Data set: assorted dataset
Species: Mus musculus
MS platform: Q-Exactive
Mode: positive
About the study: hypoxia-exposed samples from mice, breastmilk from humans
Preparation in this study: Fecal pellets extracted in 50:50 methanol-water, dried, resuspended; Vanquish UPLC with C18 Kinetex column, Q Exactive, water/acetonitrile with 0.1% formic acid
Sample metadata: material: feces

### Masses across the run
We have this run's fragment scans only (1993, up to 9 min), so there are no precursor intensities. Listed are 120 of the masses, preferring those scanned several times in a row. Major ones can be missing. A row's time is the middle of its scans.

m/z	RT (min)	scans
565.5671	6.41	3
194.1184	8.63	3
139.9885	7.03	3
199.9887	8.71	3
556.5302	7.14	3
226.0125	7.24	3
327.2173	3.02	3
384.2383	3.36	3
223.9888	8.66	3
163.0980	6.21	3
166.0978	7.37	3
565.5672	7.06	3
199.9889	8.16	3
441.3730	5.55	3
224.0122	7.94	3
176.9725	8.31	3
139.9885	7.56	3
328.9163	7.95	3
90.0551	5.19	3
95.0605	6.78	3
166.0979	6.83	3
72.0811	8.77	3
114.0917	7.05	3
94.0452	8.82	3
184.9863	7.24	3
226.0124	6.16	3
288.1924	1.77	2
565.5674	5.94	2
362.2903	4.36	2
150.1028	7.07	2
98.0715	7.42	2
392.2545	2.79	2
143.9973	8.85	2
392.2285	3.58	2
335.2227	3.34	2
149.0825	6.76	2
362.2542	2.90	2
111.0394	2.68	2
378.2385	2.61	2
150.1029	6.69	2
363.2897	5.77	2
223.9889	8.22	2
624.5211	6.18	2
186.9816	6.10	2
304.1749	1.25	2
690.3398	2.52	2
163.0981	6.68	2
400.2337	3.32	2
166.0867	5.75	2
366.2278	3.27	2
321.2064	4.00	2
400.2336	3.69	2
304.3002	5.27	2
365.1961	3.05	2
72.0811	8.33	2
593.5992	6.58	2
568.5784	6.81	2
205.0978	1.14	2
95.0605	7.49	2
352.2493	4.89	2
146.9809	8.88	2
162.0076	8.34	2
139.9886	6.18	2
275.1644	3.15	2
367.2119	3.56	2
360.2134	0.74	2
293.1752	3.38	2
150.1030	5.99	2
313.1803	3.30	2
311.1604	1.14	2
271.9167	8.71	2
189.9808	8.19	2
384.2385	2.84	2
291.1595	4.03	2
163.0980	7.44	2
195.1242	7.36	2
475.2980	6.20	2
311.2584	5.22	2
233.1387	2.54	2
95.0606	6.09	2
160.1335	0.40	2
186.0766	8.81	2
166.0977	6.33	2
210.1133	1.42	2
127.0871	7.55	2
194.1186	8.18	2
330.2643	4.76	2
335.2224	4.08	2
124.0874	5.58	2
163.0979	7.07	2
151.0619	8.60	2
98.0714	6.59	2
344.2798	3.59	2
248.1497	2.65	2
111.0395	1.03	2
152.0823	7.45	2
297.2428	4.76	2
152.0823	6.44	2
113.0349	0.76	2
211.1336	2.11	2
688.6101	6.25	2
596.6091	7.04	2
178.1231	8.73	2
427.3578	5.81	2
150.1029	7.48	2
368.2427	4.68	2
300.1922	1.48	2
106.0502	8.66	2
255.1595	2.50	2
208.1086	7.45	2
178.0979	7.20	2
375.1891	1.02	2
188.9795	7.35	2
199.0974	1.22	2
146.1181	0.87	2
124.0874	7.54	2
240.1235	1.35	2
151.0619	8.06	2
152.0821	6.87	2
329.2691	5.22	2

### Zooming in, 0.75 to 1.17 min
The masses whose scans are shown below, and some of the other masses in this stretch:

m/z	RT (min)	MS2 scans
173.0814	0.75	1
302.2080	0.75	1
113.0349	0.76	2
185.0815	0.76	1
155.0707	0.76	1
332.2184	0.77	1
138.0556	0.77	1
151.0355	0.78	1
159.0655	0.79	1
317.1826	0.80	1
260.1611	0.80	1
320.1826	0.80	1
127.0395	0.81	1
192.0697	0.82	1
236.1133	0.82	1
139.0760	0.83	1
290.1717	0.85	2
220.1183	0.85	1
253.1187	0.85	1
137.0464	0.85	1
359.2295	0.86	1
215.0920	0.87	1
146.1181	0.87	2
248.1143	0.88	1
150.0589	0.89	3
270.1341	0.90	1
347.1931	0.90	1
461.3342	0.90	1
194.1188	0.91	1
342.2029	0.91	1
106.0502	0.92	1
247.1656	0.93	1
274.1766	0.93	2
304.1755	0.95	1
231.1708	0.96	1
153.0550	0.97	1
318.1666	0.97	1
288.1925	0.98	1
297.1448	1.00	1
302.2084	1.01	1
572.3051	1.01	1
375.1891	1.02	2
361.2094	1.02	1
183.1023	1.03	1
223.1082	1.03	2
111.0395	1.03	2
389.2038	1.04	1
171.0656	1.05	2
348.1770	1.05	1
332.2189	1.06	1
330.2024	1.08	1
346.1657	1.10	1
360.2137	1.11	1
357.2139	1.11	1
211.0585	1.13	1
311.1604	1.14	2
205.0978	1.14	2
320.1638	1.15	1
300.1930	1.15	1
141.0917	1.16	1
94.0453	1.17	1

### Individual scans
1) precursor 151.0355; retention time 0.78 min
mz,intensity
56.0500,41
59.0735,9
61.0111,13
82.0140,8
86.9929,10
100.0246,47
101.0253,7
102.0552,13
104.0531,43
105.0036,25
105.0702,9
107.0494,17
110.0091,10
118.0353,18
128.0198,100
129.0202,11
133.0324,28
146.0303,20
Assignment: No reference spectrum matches. No confident formula.

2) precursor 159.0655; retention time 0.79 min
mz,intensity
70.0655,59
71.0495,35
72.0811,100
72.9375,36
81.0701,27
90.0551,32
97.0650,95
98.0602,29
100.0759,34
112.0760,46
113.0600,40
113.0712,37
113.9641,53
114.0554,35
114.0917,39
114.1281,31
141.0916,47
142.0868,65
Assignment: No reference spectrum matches. No confident formula. Mass differences fit CH2O2 to 113.0600. Small ions: 114.0554 C5H8NO2+, 113.0712 C5H9N2O+, 113.0600 C6H9O2+, 98.0602 C5H8NO+, 97.0650 C6H9O+, 90.0551 C3H8NO2+, 81.0701 C6H9+, 71.0495 C4H7O+.

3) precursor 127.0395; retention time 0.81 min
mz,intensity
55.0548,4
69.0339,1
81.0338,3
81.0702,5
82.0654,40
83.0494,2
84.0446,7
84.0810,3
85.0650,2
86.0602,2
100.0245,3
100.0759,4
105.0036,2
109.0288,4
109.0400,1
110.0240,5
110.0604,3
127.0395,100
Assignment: Ion formula probably C6H7O3+.

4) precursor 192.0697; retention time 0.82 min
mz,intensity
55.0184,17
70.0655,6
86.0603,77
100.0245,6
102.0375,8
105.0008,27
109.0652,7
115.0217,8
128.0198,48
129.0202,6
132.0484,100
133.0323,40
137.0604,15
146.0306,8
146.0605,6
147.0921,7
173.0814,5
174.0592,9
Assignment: Likely 3-(2-acetamidoethylsulfanyl)propanoic acid, CC(=O)NCCSCCC(=O)O (C7H13NO3S, [M+H]+).
Peaks:
55.0184: C3H3O+ (C4H11NO2S lost)
70.0655: C4H8N+ (C3H6O3S lost)
86.0603: C4H8NO+ (C3H6O2S lost)
102.0375: C4H8NS+ (C3H6O3 lost)
105.0008: C3H5O2S+ (C4H9NO lost)
109.0652: C7H9O+
115.0217: C5H7OS+ (C2H7NO2 lost)
132.0484: C5H10NOS+ (C2H4O2 lost)
133.0323: C5H9O2S+ (C2H5NO lost)
174.0592: C7H12NO2S+ (H2O lost)
Ranked candidates for C7H13NO3S [M+H]+:
0.72 3-(2-acetamidoethylsulfanyl)propanoic acid, CC(=O)NCCSCCC(=O)O
0.28 not listed

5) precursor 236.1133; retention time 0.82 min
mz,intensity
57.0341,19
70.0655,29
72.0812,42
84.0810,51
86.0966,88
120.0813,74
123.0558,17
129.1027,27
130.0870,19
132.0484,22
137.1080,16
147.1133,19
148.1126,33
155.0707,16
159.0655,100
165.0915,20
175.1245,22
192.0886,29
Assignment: Ion formula probably C9H18NO6+.
Peaks:
57.0341: C3H5O+ (C6H13NO5 lost)
70.0655: C4H8N+ (C5H10O6 lost)
72.0812: C4H10N+ (C5H8O6 lost)
84.0810: C5H10N+ (C4H8O6 lost)
86.0966: C5H12N+ (C4H6O6 lost)
120.0813: C8H10N+
130.0870: C6H12NO2+ (C3H6O4 lost)
155.0707: C8H11O3+
159.0655: C7H11O4+ (C2H7NO2 lost)
Ranked candidates for C9H14O6 [M+NH4]+:
0.26 triacetin, CC(=O)OCC(COC(C)=O)OC(C)=O
0.74 not listed

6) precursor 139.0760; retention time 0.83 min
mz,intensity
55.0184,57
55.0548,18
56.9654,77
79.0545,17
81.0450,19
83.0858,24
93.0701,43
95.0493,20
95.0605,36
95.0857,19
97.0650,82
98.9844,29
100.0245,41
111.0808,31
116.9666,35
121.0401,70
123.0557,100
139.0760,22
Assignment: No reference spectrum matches. No confident formula. Mass differences fit CO to 111.0808, C2H2O to 97.0650, CO2 to 95.0857, CH2O2 to 93.0701. Small ions: 123.0557 C6H7N2O+, 111.0808 C7H11O+, 97.0650 C6H9O+, 95.0857 C7H11+, 95.0605 C5H7N2+, 95.0493 C6H7O+, 93.0701 C7H9+, 83.0858 C6H11+, 81.0450 C4H5N2+, 79.0545 C6H7+, 55.0548 C4H7+, 55.0184 C3H3O+.

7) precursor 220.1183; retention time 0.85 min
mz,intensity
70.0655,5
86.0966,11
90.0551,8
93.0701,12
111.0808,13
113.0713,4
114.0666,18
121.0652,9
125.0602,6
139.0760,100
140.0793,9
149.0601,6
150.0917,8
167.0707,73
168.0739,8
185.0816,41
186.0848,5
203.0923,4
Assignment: C9H18NO5+; most likely C9H14O5 as [M+NH4]+. No structure assigned.
Peaks:
93.0701: C7H9+
111.0808: C7H11O+ (C2H7NO4 lost)
121.0652: C8H9O+
125.0602: C7H9O2+
139.0760: C8H11O2+
149.0601: C9H9O2+
167.0707: C9H11O3+ (2 H2O + NH3 lost)
185.0816: C9H13O4+ (H2O + NH3 lost)
203.0923: C9H15O5+ (NH3 lost)
Ranked candidates for C9H14O5 [M+NH4]+:
0.06 5-oxononanedioic acid, O=C(O)CCCC(=O)CCCC(=O)O
0.05 4-oxononanedioic acid, O=C(O)CCCCC(=O)CCC(=O)O
0.89 not listed

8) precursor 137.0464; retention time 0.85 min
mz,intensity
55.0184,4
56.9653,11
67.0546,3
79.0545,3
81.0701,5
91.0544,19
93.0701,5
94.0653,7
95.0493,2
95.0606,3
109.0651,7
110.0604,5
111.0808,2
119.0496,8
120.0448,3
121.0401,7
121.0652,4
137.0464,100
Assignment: Ion formula probably C5H5N4O+.

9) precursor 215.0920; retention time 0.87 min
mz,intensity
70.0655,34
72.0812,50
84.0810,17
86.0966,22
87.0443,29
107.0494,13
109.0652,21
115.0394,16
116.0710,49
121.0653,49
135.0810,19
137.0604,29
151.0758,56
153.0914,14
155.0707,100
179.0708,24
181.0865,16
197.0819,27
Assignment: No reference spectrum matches. No confident formula. Mass differences fit H2O to 197.0819, 2 H2O to 179.0708, C2H4O2 to 155.0707, CH2O2 + H2O to 151.0758. Small ions: 155.0707 C8H11O3+, 137.0604 C8H9O2+, 135.0810 C9H11O+, 121.0653 C8H9O+, 115.0394 C5H7O3+, 109.0652 C7H9O+, 107.0494 C7H7O+, 87.0443 C4H7O2+, 84.0810 C5H10N+, 72.0812 C4H10N+, 70.0655 C4H8N+. Often a marker: 84.0810 (lysine or pipecolate immonium), 70.0655 (proline immonium); isomers are possible.

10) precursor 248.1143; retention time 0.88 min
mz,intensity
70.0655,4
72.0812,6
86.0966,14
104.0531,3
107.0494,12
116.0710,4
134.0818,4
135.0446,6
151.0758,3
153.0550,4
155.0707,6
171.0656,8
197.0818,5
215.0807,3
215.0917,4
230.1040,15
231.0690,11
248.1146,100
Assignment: Ion formula probably C11H14N5O2+. A better scan would help confirm this.
Peaks:
70.0655: C4H8N+ (C7H6N4O2 lost)
72.0812: C4H10N+ (C7H4N4O2 lost)
107.0494: C7H7O+ (C4H7N5O lost)
116.0710: C5H10NO2+ (C6H4N4 lost)
135.0446: C8H7O2+ (C3H7N5 lost)
215.0807: C10H9N5O+•
230.1040: C11H12N5O+ (H2O lost)
248.1146: precursor

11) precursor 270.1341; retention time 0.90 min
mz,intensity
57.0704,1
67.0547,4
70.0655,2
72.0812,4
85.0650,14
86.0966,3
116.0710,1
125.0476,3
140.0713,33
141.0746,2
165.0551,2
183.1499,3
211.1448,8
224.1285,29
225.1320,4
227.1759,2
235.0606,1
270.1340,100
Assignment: C13H20NO5+; most likely C13H19NO5 as [M+H]+. No structure assigned. A better scan would help confirm this.
Peaks:
57.0704: C4H9+
67.0547: C5H7+
70.0655: C4H8N+
72.0812: C4H10N+ (C9H10O5 lost)
85.0650: C5H9O+ (C8H11NO4 lost)
86.0966: C5H12N+ (C8H8O5 lost)
116.0710: C5H10NO2+ (C8H10O3 lost)
140.0713: C7H10NO2+ (C6H10O3 lost)
165.0551: C9H9O3+ (C4H11NO2 lost)
224.1285: C12H18NO3+ (CH2O2 lost)
270.1340: precursor

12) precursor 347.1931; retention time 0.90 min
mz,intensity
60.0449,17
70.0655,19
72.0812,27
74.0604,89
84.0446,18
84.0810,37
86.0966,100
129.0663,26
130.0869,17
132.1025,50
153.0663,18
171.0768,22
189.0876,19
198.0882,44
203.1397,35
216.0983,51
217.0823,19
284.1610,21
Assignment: C14H27N4O6+; most likely C14H26N4O6 as [M+H]+. No structure assigned. A better scan would help confirm this.
Peaks:
60.0449: C2H6NO+
70.0655: C4H8N+
72.0812: C4H10N+
74.0604: C3H8NO+
84.0446: C4H6NO+
84.0810: C5H10N+
86.0966: C5H12N+
129.0663: C5H9N2O2+
130.0869: C6H12NO2+
132.1025: C6H14NO2+
153.0663: C7H9N2O2+ (C7H18N2O4 lost)
171.0768: C7H11N2O3+ (C7H16N2O3 lost)
189.0876: C7H13N2O4+ (C7H14N2O2 lost)
198.0882: C8H12N3O3+ (C6H15NO3 lost)
203.1397: C9H19N2O3+ (C5H8N2O3 lost)
216.0983: C8H14N3O4+ (C6H13NO2 lost)
217.0823: C8H13N2O5+ (C6H14N2O lost)
284.1610: C13H22N3O4+ (CH5NO2 lost)

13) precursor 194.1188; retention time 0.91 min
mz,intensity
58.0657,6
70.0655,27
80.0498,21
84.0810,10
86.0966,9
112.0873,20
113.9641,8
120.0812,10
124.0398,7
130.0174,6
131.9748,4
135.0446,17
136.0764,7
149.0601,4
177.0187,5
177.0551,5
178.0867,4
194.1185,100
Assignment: C11H16NO2+; most likely C11H15NO2 as [M+H]+. No structure assigned.
Peaks:
58.0657: C3H8N+ (C8H8O2 lost)
70.0655: C4H8N+ (C7H8O2 lost)
80.0498: C5H6N+ (C6H10O2 lost)
84.0810: C5H10N+ (C6H6O2 lost)
86.0966: C5H12N+ (C6H4O2 lost)
120.0812: C8H10N+ (C3H6O2 lost)
124.0398: C6H6NO2+ (C5H10 lost)
135.0446: C8H7O2+ (C3H9N lost)
136.0764: C8H10NO+ (C3H6O lost)
149.0601: C9H9O2+ (C2H7N lost)
178.0867: C10H12NO2+ (CH4 lost)
194.1185: precursor

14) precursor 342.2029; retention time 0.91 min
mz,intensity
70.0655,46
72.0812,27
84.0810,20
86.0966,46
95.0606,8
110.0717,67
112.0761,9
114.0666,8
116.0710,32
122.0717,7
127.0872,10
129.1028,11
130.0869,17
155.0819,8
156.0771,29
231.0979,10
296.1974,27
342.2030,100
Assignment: Ion formula probably C16H28N3O5+. This ion alone may not settle the call.
Peaks:
70.0655: C4H8N+
72.0812: C4H10N+
84.0810: C5H10N+
86.0966: C5H12N+
95.0606: C5H7N2+
110.0717: C5H8N3+
114.0666: C4H8N3O+
116.0710: C5H10NO2+
122.0717: C6H8N3+
127.0872: C6H11N2O+
129.1028: C6H13N2O+
130.0869: C6H12NO2+
155.0819: C7H11N2O2+ (C9H17NO3 lost)
156.0771: C6H10N3O2+ (C10H18O3 lost)
231.0979: C9H15N2O5+ (C7H13N lost)
296.1974: C15H26N3O3+ (CH2O2 lost)
342.2030: precursor

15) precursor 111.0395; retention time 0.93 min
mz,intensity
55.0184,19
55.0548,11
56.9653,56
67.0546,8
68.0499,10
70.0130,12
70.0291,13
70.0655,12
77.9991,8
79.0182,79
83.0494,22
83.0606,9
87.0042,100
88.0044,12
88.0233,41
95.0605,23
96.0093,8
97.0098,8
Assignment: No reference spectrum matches. No confident formula.

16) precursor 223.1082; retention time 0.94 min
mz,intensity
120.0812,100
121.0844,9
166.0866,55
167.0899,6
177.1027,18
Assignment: [M+H]+ of Glycyl-L-phenylalanine (C11H14N2O3); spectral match. NCC(=O)NC(Cc1ccccc1)C(=O)O.
Peaks:
120.0812: C8H10N+ phenylalanine immonium
166.0866: C9H12NO2+ (C2H3NO lost)
177.1027: C10H13N2O+ (CH2O2 lost)

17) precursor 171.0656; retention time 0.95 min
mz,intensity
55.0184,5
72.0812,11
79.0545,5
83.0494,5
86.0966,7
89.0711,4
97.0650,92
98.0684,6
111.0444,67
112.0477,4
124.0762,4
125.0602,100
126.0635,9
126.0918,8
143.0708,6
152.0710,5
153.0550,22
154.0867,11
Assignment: The ion is C8H11O4+.
Peaks:
55.0184: C3H3O+ (C5H8O3 lost)
79.0545: C6H7+ (C2H4O4 lost)
83.0494: C5H7O+ (C3H4O3 lost)
97.0650: C6H9O+ (C2H2O3 lost)
111.0444: C6H7O2+ (C2H4O2 lost)
125.0602: C7H9O2+ (CH2O2 lost)
143.0708: C7H11O3+ (CO lost)
153.0550: C8H9O3+ (H2O lost)

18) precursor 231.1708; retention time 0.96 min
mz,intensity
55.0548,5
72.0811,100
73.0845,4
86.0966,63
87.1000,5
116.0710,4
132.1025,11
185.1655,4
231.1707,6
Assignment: The ion is C11H23N2O3+. Class: Carboxylic acids and derivatives.
Peaks:
55.0548: C4H7+ (C7H16N2O3 lost)
72.0811: C4H10N+ (C7H13NO3 lost)
86.0966: C5H12N+ (C6H11NO3 lost)
132.1025: C6H14NO2+ (C5H9NO lost)
231.1707: precursor

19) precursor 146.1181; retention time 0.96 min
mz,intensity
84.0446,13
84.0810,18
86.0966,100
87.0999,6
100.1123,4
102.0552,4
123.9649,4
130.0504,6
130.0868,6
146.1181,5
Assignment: The ion is C7H16NO2+.
Peaks:
84.0446: C4H6NO+
84.0810: C5H10N+ (C2H6O2 lost)
86.0966: C5H12N+ (C2H4O2 lost)
100.1123: C6H14N+ (CH2O2 lost)
130.0868: C6H12NO2+ (CH4 lost)
146.1181: precursor

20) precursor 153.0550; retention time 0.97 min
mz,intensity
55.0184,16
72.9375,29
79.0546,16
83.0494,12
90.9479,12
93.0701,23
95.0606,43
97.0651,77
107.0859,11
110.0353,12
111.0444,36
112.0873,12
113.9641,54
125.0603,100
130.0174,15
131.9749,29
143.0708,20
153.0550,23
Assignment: The ion is C8H9O3+.
Peaks:
55.0184: C3H3O+ (C5H6O2 lost)
79.0546: C6H7+ (C2H2O3 lost)
83.0494: C5H7O+ (C3H2O2 lost)
97.0651: C6H9O+ (C2O2 lost)
111.0444: C6H7O2+ (C2H2O lost)
125.0603: C7H9O2+ (CO lost)
153.0550: precursor
Ranked candidates for C8H8O3 [M+H]+:
0.25 Tetrahydrophthalic anhydride, O=C1OC(=O)C2CC=CCC12
0.04 3-methyl-4,5-dihydrofuro[2,3-c]pyran-2-one, CC1=C2CCOC=C2OC1=O
0.71 not listed

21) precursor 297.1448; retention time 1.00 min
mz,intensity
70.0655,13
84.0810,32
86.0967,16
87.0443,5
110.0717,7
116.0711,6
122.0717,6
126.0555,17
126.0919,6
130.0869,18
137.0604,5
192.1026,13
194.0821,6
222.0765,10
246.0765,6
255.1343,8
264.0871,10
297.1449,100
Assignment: C14H21N2O5+; most likely C14H20N2O5 as [M+H]+. No structure assigned.
Peaks:
70.0655: C4H8N+
84.0810: C5H10N+
86.0967: C5H12N+
87.0443: C4H7O2+
116.0711: C5H10NO2+ (C9H11NO3 lost)
126.0555: C6H8NO2+ (C8H13NO3 lost)
126.0919: C7H12NO+ (C7H9NO4 lost)
130.0869: C6H12NO2+ (C8H9NO3 lost)
137.0604: C8H9O2+ (C6H12N2O3 lost)
192.1026: C11H14NO2+ (C3H7NO3 lost)
194.0821: C10H12NO3+ (C4H9NO2 lost)
222.0765: C11H12NO4+ (C3H9NO lost)
255.1343: C12H19N2O4+ (C2H2O lost)
297.1449: precursor

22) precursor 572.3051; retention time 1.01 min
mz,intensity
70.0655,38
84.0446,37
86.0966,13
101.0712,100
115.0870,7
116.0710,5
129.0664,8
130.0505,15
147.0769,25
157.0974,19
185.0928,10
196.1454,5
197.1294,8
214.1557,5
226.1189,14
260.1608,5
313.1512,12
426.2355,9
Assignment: C24H42N7O9+; most likely C24H41N7O9 as [M+H]+. No structure assigned.
Peaks:
70.0655: C4H8N+
84.0446: C4H6NO+
86.0966: C5H12N+
101.0712: C4H9N2O+
115.0870: C5H11N2O+
116.0710: C5H10NO2+
129.0664: C5H9N2O2+
130.0505: C5H8NO3+
147.0769: C5H11N2O3+
157.0974: C7H13N2O2+
185.0928: C8H13N2O3+
196.1454: C10H18N3O+
197.1294: C10H17N2O2+
214.1557: C10H20N3O2+
226.1189: C10H16N3O3+
260.1608: C11H22N3O4+
426.2355: C19H32N5O6+ (C5H10N2O3 lost)

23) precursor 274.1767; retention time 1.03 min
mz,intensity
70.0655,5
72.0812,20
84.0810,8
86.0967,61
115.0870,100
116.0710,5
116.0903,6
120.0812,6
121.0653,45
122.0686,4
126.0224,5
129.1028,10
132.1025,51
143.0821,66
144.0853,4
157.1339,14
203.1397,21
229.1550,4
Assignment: C12H24N3O4+; most likely C12H23N3O4 as [M+H]+. No structure assigned.
Peaks:
70.0655: C4H8N+
72.0812: C4H10N+
84.0810: C5H10N+ (C7H14N2O4 lost)
86.0967: C5H12N+ (C7H12N2O4 lost)
115.0870: C5H11N2O+ (C7H13NO3 lost)
116.0710: C5H10NO2+ (C7H14N2O2 lost)
120.0812: C8H10N+
121.0653: C8H9O+
129.1028: C6H13N2O+ (C6H11NO3 lost)
132.1025: C6H14NO2+ (C6H10N2O2 lost)
143.0821: C6H11N2O2+ (C6H13NO2 lost)
157.1339: C8H17N2O+ (C4H7NO3 lost)
203.1397: C9H19N2O3+ (C3H5NO lost)
229.1550: C11H21N2O3+ (CH3NO lost)

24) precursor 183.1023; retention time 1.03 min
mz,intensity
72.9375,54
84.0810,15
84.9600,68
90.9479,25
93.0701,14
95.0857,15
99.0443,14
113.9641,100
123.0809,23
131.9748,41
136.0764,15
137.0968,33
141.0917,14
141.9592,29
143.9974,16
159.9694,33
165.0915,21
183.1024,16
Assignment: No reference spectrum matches. No confident formula. Mass differences fit H2O to 165.0915, C2H2O to 141.0917, CH2O2 to 137.0968, C2H4O2 to 123.0809. Small ions: 141.0917 C8H13O2+, 137.0968 C9H13O+, 136.0764 C8H10NO+, 123.0809 C8H11O+, 99.0443 C5H7O2+, 95.0857 C7H11+, 93.0701 C7H9+. Often a marker: 136.0764 (tyrosine immonium); isomers are possible.

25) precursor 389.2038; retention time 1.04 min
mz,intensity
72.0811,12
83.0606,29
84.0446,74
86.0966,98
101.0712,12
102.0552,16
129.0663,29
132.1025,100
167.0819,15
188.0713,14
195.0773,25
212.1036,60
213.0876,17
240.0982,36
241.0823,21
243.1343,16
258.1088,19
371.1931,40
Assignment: C16H29N4O7+; most likely C16H28N4O7 as [M+H]+. No structure assigned. Class: Carboxylic acids and derivatives.
Peaks:
72.0811: C4H10N+
83.0606: C4H7N2+
84.0446: C4H6NO+
86.0966: C5H12N+
101.0712: C4H9N2O+
102.0552: C4H8NO2+
129.0663: C5H9N2O2+
132.1025: C6H14NO2+
167.0819: C8H11N2O2+
188.0713: C11H10NO2+
195.0773: C9H11N2O3+ (C7H18N2O4 lost)
212.1036: C9H14N3O3+ (C7H15NO4 lost)
213.0876: C9H13N2O4+ (C7H16N2O3 lost)
240.0982: C10H14N3O4+ (C6H15NO3 lost)
241.0823: C10H13N2O5+ (C6H16N2O2 lost)
243.1343: C11H19N2O4+ (C5H10N2O3 lost)
258.1088: C10H16N3O5+ (C6H13NO2 lost)
371.1931: C16H27N4O6+ (H2O lost)
Ranked candidates for C16H28N4O7 [M+H]+:
0.34 Gln-Glu-Leu, CC(C)CC(NC(=O)C(CCC(=O)O)NC(=O)C(N)CCC(N)=O)C(=O)O
0.09 Gln-Glu-Ile, CCC(C)C(NC(=O)C(CCC(=O)O)NC(=O)C(N)CCC(N)=O)C(=O)O
0.08 Glu-Gln-Leu, CC(C)CC(NC(=O)C(CCC(N)=O)NC(=O)C(N)CCC(=O)O)C(=O)O
0.49 not listed

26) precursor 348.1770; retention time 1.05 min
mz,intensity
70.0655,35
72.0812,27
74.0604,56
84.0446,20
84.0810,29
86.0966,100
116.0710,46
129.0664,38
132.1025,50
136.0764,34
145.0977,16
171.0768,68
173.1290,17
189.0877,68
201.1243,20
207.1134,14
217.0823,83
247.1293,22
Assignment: Tentatively Thr-Asp-Ile, CCC(C)C(NC(=O)C(CC(=O)O)NC(=O)C(N)C(C)O)C(=O)O or a related isomer (C14H25N3O7, [M+H]+). Class: Polypeptides.
Peaks:
70.0655: C4H8N+
72.0812: C4H10N+
74.0604: C3H8NO+
84.0446: C4H6NO+
84.0810: C5H10N+
86.0966: C5H12N+
116.0710: C5H10NO2+
129.0664: C5H9N2O2+
132.1025: C6H14NO2+
136.0764: C8H10NO+
145.0977: C6H13N2O2+
171.0768: C7H11N2O3+ (C7H15NO4 lost)
173.1290: C8H17N2O2+ (C6H9NO5 lost)
189.0877: C7H13N2O4+ (C7H13NO3 lost)
201.1243: C9H17N2O3+ (C5H9NO4 lost)
207.1134: C11H15N2O2+
217.0823: C8H13N2O5+ (C6H13NO2 lost)
247.1293: C10H19N2O5+ (C4H7NO2 lost)
Ranked candidates for C14H25N3O7 [M+H]+:
0.29 Thr-Asp-Ile, CCC(C)C(NC(=O)C(CC(=O)O)NC(=O)C(N)C(C)O)C(=O)O
0.10 Thr-Asp-Leu, CC(C)CC(NC(=O)C(CC(=O)O)NC(=O)C(N)C(C)O)C(=O)O
0.61 not listed

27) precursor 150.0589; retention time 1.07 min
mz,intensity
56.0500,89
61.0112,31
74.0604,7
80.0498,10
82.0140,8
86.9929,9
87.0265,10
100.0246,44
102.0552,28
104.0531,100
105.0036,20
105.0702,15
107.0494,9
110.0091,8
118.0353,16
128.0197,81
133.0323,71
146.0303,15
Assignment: Best structure, with high confidence: Methionine, CSCCC(N)C(=O)O (C5H11NO2S, [M+H]+).
Peaks:
56.0500: C3H6N+ (C2H6O2S lost)
61.0112: C2H5S+ (C3H7NO2 lost)
74.0604: C3H8NO+ (C2H4OS lost)
80.0498: C5H6N+
87.0265: C4H7S+ (CH5NO2 lost)
102.0552: C4H8NO2+ (CH4S lost)
104.0531: C4H10NS+ (CH2O2 lost)
133.0323: C5H9O2S+ (NH3 lost)
Ranked candidates for C5H11NO2S [M+H]+:
0.95 Methionine, CSCCC(N)C(=O)O
0.05 not listed

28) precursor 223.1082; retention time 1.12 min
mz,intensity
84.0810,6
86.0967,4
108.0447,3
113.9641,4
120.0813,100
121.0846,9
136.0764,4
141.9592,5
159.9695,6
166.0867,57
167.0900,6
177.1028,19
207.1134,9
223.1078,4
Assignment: [M+H]+ of C11H14N2O3. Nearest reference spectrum Glycyl-L-phenylalanine, C(N)C(=O)NC(Cc1ccccc1)C(=O)O; the fit is partial, so an isomer is as likely.
Peaks:
84.0810: C5H10N+ (C6H5NO3 lost)
86.0967: C5H12N+ (C6H3NO3 lost)
108.0447: C6H6NO+ (C5H9NO2 lost)
120.0813: C8H10N+ (C3H5NO3 lost)
166.0867: C9H12NO2+ (C2H3NO lost)
177.1028: C10H13N2O+ (CH2O2 lost)
223.1078: precursor

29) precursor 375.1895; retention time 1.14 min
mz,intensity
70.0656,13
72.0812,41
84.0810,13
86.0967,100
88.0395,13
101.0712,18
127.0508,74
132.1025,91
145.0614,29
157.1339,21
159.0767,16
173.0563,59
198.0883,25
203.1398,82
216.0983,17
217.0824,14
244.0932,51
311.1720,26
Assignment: C15H27N4O7+; most likely C15H26N4O7 as [M+H]+. No structure assigned.
Peaks:
70.0656: C4H8N+
72.0812: C4H10N+
84.0810: C5H10N+
86.0967: C5H12N+
88.0395: C3H6NO2+
101.0712: C4H9N2O+
127.0508: C5H7N2O2+
132.1025: C6H14NO2+
145.0614: C5H9N2O3+
157.1339: C8H17N2O+
159.0767: C6H11N2O3+
173.0563: C6H9N2O4+
198.0883: C8H12N3O3+ (C7H15NO4 lost)
203.1398: C9H19N2O3+ (C6H8N2O4 lost)
216.0983: C8H14N3O4+ (C7H13NO3 lost)
217.0824: C8H13N2O5+ (C7H14N2O2 lost)
244.0932: C9H14N3O5+ (C6H13NO2 lost)
311.1720: C14H23N4O4+ (CH2O2 + H2O lost)

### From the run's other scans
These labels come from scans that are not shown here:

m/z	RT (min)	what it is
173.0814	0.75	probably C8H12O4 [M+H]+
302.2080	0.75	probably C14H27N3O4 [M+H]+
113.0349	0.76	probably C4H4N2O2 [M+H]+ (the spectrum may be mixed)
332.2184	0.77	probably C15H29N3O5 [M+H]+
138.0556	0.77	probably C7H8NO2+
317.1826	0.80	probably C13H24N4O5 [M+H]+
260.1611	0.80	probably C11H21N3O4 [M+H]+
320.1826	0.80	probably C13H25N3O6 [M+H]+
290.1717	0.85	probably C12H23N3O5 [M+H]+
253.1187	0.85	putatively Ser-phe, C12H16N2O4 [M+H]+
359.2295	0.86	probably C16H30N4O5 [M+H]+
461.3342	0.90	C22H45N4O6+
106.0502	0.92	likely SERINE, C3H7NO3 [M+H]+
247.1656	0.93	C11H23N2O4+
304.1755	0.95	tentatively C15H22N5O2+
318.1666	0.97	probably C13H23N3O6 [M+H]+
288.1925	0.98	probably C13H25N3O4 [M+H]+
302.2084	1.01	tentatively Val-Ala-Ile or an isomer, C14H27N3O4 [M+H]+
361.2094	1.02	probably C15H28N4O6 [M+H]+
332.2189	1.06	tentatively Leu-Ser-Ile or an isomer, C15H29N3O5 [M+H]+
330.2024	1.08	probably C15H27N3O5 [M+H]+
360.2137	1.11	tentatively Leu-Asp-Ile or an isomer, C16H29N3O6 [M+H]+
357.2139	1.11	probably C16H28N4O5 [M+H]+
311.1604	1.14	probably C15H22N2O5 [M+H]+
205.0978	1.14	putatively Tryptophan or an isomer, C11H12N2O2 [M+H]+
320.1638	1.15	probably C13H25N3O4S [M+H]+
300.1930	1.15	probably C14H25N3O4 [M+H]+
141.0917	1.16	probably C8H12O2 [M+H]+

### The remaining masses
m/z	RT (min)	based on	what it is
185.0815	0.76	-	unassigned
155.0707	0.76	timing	probably [M+H-H2O]+ of the molecule that gives 173.0814 (C8H12O4)
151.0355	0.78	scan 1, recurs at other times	unassigned (perhaps background, or a peak's tail)
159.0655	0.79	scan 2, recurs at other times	unassigned (perhaps background, or a peak's tail)
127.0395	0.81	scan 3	tentatively C6H7O3+
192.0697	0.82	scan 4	likely 3-(2-acetamidoethylsulfanyl)propanoic acid, C7H13NO3S [M+H]+
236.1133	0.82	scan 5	tentatively C9H18NO6+
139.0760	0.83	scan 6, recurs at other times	unassigned (perhaps background, or a peak's tail)
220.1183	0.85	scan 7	probably C9H14O5 [M+NH4]+
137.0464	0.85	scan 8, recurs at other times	tentatively C5H5N4O+ (perhaps background, or a peak's tail)
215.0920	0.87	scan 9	unassigned
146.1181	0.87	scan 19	C7H16NO2+
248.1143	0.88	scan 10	tentatively C11H14N5O2+
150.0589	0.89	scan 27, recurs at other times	Methionine, C5H11NO2S [M+H]+ (perhaps background, or a peak's tail)
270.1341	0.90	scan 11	probably C13H19NO5 [M+H]+
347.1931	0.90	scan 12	probably C14H26N4O6 [M+H]+
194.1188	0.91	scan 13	probably C11H15NO2 [M+H]+
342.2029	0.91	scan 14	tentatively C16H28N3O5+
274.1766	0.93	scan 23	probably C12H23N3O4 [M+H]+
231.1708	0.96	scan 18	C11H23N2O3+
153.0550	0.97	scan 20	C8H9O3+
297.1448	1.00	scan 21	probably C14H20N2O5 [M+H]+
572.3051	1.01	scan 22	probably C24H41N7O9 [M+H]+
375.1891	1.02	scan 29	probably C15H26N4O7 [M+H]+
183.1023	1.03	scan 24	unassigned
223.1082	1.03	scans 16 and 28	putatively Glycyl-L-phenylalanine, C11H14N2O3 [M+H]+
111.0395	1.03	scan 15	unassigned
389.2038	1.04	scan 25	probably C16H28N4O7 [M+H]+
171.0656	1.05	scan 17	C8H11O4+
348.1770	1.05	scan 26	tentatively Thr-Asp-Ile or an isomer, C14H25N3O7 [M+H]+
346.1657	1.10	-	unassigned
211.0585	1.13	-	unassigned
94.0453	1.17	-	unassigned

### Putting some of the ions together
- At 0.75 min, 2 masses probably come from one molecule, C8H12O4: 173.0814 [M+H]+ and 155.0707 [M+H-H2O]+.